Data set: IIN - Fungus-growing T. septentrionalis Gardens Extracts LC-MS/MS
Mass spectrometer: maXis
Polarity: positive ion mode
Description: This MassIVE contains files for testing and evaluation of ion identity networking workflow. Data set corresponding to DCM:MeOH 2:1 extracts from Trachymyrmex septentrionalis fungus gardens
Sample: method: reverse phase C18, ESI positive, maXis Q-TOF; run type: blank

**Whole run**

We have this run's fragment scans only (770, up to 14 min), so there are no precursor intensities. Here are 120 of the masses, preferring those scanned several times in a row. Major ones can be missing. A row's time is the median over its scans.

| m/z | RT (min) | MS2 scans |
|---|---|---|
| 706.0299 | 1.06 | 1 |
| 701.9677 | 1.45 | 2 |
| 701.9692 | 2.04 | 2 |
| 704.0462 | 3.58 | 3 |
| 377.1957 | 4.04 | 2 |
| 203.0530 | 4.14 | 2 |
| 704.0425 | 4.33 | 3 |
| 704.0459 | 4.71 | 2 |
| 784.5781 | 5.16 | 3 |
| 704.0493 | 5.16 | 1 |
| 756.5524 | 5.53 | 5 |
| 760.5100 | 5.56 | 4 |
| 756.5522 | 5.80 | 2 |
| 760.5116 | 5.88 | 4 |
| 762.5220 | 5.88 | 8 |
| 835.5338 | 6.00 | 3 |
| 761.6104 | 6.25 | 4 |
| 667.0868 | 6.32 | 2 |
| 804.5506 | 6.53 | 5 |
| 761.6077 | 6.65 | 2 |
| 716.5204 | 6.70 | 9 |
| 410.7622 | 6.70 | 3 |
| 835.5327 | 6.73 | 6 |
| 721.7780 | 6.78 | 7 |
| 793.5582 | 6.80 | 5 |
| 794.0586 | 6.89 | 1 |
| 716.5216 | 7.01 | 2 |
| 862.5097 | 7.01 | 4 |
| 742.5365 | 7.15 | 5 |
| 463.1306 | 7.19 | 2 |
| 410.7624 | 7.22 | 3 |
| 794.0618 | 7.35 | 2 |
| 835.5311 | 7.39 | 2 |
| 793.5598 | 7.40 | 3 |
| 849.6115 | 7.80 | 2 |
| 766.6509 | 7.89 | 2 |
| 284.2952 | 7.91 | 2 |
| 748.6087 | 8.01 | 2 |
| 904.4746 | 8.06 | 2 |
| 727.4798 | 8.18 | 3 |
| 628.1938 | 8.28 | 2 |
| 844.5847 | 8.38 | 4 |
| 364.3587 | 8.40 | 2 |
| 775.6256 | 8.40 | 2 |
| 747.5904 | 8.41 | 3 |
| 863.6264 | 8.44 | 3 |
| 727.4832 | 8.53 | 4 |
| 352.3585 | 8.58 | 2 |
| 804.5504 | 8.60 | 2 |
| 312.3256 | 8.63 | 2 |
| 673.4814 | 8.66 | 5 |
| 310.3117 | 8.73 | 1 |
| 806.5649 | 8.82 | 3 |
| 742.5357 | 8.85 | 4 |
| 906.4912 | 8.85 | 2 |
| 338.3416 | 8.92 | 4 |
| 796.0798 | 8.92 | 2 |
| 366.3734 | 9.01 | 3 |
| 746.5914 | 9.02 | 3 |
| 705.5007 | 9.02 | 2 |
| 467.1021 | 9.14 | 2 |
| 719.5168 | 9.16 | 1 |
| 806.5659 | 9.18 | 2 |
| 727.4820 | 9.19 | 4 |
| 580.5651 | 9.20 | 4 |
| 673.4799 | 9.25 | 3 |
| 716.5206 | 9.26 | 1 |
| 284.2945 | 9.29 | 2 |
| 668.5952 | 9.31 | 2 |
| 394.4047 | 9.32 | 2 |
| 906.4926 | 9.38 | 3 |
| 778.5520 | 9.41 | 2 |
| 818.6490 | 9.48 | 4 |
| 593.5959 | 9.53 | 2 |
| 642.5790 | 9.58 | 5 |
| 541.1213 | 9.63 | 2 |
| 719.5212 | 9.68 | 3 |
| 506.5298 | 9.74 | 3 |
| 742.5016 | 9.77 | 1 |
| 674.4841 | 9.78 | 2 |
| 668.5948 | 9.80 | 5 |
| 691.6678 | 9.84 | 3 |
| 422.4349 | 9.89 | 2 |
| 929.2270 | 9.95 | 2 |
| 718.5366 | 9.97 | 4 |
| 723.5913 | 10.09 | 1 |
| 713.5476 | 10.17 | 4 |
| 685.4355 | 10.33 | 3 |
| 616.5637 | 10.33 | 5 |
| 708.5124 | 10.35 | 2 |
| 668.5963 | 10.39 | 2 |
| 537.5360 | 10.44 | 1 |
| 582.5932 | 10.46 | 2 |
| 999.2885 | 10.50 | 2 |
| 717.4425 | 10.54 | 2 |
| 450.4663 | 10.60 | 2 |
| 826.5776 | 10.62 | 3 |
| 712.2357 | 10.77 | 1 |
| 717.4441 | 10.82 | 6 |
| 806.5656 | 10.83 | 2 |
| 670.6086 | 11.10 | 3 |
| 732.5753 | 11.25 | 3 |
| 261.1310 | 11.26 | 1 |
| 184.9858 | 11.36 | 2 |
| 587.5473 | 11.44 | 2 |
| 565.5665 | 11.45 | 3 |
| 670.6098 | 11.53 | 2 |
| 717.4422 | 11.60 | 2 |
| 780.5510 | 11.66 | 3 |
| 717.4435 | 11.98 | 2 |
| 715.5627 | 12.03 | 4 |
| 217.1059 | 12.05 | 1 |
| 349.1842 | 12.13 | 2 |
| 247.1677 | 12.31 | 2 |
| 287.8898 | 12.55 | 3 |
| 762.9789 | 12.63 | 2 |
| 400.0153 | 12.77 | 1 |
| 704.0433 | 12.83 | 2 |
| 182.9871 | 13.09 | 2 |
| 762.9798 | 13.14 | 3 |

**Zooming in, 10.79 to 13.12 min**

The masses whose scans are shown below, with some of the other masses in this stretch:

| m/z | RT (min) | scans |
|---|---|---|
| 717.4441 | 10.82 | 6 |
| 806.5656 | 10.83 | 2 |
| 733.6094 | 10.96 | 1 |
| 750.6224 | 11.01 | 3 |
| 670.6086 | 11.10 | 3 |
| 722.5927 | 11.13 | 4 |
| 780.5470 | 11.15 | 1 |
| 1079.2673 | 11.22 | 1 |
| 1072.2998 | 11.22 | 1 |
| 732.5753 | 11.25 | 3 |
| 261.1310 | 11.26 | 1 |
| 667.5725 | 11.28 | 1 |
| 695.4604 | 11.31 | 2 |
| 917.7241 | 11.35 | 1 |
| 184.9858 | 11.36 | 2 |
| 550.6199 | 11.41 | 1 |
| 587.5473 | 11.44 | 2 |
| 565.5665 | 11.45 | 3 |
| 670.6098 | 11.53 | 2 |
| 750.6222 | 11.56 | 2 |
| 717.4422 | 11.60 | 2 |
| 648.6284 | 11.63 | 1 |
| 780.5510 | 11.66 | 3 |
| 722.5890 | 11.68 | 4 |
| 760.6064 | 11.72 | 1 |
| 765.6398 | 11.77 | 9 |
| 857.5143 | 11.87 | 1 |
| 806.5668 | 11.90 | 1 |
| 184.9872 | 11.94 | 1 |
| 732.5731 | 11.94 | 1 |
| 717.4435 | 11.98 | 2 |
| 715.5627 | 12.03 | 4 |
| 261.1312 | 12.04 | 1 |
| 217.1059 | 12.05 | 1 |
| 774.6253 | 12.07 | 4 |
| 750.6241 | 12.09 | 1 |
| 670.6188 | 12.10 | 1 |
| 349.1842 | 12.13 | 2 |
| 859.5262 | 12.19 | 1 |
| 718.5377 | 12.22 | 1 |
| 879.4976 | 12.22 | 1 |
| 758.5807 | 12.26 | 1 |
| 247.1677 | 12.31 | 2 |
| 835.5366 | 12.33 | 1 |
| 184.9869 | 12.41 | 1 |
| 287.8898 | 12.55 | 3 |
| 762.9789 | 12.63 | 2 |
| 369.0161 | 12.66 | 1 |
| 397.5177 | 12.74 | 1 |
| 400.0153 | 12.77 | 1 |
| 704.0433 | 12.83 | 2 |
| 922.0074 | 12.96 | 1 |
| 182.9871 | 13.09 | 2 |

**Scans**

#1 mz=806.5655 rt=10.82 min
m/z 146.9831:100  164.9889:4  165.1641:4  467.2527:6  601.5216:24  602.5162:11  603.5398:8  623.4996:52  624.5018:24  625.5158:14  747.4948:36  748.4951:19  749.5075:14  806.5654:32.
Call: Tentative composition C44H82NNaO8P+.
Peak assignments:
- 146.9831 C4H4O4P+
- 165.1641 C12H21+
- 747.4948 C41H73NaO8P+ (C3H9N lost)
- 749.5075 C41H75NaO8P+ (C3H7N lost)
- 806.5654 C44H82NNaO8P+ (precursor)

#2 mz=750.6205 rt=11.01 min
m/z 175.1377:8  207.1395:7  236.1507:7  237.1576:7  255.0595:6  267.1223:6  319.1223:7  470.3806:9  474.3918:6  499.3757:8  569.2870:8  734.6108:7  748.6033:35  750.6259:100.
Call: Tentative composition C45H84NO7+. A better scan would help confirm this.

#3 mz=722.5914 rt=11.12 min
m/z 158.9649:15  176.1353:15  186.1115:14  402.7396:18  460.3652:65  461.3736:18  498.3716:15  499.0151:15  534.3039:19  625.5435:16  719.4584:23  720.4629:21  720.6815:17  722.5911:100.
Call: Tentative composition C43H80NO7+.

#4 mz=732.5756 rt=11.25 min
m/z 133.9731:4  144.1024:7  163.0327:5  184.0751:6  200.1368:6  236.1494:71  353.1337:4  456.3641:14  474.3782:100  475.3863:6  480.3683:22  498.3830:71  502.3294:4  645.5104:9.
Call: DGTS or DGTA betaine lipid; DGTS 34:4; C44H77NO7; [M+H]+.
Peak assignments:
- 133.9731 C2NO6+
- 144.1024 C7H14NO2+
- 236.1494 C10H22NO5+
- 456.3641 C26H50NO5+
- 474.3782 C26H52NO6+
- 480.3683 C28H50NO5+
- 645.5104 C40H69O6+ (C4H9NO lost)

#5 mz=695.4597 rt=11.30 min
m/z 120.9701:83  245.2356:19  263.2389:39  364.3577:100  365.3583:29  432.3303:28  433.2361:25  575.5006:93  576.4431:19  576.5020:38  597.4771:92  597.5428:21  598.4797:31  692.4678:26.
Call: Tentative composition C37H69NaO8P+.

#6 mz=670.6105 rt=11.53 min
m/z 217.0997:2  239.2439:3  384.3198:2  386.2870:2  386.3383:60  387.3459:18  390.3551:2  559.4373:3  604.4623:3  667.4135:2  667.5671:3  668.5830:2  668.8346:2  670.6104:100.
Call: Ranked ion formulas (unconfirmed): C39H80N3O5+ 0.10.

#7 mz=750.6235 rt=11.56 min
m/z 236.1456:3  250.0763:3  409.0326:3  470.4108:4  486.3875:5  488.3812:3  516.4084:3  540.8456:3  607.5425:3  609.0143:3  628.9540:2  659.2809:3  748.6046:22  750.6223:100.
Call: Tentative composition C45H84NO7+.

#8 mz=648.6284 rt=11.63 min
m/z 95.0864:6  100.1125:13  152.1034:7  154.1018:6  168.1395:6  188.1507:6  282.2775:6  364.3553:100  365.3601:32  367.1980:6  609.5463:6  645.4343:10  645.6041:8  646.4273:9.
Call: Tentative composition C42H82NO3+.
Peak assignments:
- 95.0864 C7H11+
- 100.1125 C6H14N+
- 168.1395 C10H18NO+
- 282.2775 C18H36NO+
- 364.3553 C24H46NO+

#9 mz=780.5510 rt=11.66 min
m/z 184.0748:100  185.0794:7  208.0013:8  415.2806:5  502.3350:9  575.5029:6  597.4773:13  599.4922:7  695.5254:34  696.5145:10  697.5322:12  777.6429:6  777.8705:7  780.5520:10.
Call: C44H79NO8P+; most likely C44H78NO8P as [M+H]+. No structure assigned.
Peak assignments:
- 184.0748 C12H10NO+
- 575.5029 C37H67O4+
- 780.5520 C44H79NO8P+ (precursor)

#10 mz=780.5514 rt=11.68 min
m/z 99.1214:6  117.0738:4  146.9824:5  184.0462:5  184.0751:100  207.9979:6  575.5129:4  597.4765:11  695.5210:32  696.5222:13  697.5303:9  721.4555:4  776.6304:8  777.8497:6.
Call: Likely the lipid PC 36:5 (C44H78NO8P, [M+H]+).
Peak assignments:
- 184.0751 C12H10NO+
- 575.5129 C34H72O4P+

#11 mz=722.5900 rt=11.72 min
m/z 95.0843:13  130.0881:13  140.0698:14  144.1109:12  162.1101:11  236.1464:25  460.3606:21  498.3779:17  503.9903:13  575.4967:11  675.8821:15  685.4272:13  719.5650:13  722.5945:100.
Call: Tentative composition C43H80NO7+.

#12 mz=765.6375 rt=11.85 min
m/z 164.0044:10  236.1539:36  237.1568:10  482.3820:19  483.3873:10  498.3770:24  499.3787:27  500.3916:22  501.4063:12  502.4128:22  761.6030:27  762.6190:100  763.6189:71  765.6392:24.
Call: Unassigned.

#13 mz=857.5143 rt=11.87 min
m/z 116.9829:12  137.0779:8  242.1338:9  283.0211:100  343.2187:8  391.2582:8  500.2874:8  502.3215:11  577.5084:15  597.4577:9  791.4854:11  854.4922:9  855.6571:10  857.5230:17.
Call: Likely the lipid PI 34:2 (C43H79O13P, [M+Na]+).
Peak assignments:
- 116.9829 C3HO5+
- 857.5230 C43H79NaO13P+ (precursor)

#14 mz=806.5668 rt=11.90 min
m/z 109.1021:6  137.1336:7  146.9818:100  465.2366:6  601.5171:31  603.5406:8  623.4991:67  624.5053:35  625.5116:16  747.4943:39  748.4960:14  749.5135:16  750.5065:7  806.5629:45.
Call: Tentative composition C44H82NNaO8P+.
Peak assignments:
- 109.1021 C8H13+
- 137.1336 C10H17+
- 146.9818 C2H5NaO4P+
- 465.2366 C23H39NaO6P+
- 624.5053 C35H72NNaO4P+
- 747.4943 C41H73NaO8P+ (C3H9N lost)
- 749.5135 C41H75NaO8P+ (C3H7N lost)
- 750.5065 C40H74NNaO8P+ (C4H8 lost)
- 806.5629 C44H82NNaO8P+ (precursor)

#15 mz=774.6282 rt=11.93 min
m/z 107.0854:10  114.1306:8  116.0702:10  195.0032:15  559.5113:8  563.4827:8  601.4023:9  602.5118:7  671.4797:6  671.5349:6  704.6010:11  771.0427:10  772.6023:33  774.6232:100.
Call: Low-mass fragments fit 116.0702 C5H10NO2+, 107.0854 C8H11+.

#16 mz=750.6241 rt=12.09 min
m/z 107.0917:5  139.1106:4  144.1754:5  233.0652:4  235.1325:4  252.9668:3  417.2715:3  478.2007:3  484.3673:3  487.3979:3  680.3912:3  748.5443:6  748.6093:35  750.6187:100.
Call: Tentative composition C45H84NO7+.

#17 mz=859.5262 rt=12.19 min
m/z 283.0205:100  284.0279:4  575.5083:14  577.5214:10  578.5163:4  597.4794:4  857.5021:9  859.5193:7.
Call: C43H81NaO13P+; most likely C43H81O13P as [M+Na]+. No structure assigned. Likely class: Glycerophospholipids.
Peak assignments:
- 577.5214 C37H69O4+

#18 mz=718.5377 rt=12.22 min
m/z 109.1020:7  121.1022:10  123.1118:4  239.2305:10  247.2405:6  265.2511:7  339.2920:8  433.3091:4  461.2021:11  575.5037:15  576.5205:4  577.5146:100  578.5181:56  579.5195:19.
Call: Lipid: PE 34:1 (C39H76NO8P, [M+H]+).
Peak assignments:
- 109.1020 C8H13+
- 121.1022 C9H13+
- 247.2405 C18H31+
- 265.2511 C18H33O+
- 433.3091 C23H46O5P+
- 575.5037 C37H67O4+
- 577.5146 C37H69O4+

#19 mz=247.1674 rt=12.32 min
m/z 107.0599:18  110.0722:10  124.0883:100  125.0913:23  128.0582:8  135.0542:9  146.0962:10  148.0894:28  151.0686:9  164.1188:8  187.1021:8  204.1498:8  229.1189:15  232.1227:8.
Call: Tentative composition C12H19N6+. A better scan would help confirm this.

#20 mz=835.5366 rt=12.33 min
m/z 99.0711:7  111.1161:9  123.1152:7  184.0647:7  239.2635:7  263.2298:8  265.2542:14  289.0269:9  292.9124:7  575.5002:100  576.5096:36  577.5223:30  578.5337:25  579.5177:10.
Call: C43H80O13P+; most likely C43H79O13P as [M+H]+. No structure assigned.
Peak assignments:
- 111.1161 C8H15+
- 265.2542 C18H33O+
- 575.5002 C37H67O4+
- 577.5223 C37H69O4+
- 579.5177 C40H67O2+

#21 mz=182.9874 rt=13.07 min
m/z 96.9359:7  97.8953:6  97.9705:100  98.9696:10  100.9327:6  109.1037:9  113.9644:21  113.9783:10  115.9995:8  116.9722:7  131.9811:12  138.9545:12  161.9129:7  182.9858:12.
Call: Likely inorganic or metal-containing ion. A better scan would help confirm this.

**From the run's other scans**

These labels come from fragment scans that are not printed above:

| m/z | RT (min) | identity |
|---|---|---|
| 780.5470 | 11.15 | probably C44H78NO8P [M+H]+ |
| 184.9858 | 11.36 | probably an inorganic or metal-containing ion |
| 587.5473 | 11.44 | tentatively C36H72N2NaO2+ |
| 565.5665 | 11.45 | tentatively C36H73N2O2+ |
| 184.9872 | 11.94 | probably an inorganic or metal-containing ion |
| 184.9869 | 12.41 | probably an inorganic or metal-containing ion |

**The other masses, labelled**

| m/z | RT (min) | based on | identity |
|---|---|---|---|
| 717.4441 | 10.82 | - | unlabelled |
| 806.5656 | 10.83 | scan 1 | tentatively C44H82NNaO8P+ |
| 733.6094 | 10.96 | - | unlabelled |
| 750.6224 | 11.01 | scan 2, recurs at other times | tentatively C45H84NO7+ (perhaps background, or a peak's tail) |
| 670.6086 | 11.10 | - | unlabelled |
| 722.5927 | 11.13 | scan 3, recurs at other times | tentatively C43H80NO7+ (perhaps background, or a peak's tail) |
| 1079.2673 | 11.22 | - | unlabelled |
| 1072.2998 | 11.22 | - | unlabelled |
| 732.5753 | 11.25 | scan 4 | DGTS 34:4, C44H77NO7 [M+H]+ |
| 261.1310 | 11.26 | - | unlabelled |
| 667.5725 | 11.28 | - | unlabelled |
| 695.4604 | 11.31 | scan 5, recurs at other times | tentatively C37H69NaO8P+ (perhaps background, or a peak's tail) |
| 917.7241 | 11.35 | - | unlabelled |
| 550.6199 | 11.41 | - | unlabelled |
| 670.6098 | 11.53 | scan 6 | unlabelled |
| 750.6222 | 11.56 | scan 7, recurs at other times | tentatively C45H84NO7+ (perhaps background, or a peak's tail) |
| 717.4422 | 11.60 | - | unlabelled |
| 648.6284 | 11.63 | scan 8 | tentatively C42H82NO3+ |
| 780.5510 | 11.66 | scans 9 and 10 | likely PC 36:5, C44H78NO8P [M+H]+ |
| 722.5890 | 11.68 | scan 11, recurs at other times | tentatively C43H80NO7+ (perhaps background, or a peak's tail) |
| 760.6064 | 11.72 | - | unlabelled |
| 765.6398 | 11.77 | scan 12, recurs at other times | unlabelled (perhaps background, or a peak's tail) |
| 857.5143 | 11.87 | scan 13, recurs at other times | likely PI 34:2, C43H79O13P [M+Na]+ (perhaps background, or a peak's tail) |
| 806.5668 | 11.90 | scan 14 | tentatively C44H82NNaO8P+ |
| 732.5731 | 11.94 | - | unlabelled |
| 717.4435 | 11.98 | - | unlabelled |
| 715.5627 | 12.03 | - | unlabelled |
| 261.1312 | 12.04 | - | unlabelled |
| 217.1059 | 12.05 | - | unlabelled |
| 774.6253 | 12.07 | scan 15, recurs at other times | unlabelled (perhaps background, or a peak's tail) |
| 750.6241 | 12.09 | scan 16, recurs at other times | tentatively C45H84NO7+ (perhaps background, or a peak's tail) |
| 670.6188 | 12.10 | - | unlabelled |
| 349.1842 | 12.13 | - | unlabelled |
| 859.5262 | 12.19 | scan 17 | probably C43H81O13P [M+Na]+ |
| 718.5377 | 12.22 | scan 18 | PE 34:1, C39H76NO8P [M+H]+ |
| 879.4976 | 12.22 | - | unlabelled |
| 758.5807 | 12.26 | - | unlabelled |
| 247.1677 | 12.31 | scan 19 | tentatively C12H19N6+ |
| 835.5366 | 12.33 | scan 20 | probably C43H79O13P [M+H]+ |
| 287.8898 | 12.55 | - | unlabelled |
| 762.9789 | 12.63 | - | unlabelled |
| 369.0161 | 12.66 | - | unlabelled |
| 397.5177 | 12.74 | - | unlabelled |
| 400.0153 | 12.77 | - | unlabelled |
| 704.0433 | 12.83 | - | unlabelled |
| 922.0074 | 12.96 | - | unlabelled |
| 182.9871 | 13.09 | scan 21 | probably an inorganic or metal-containing ion |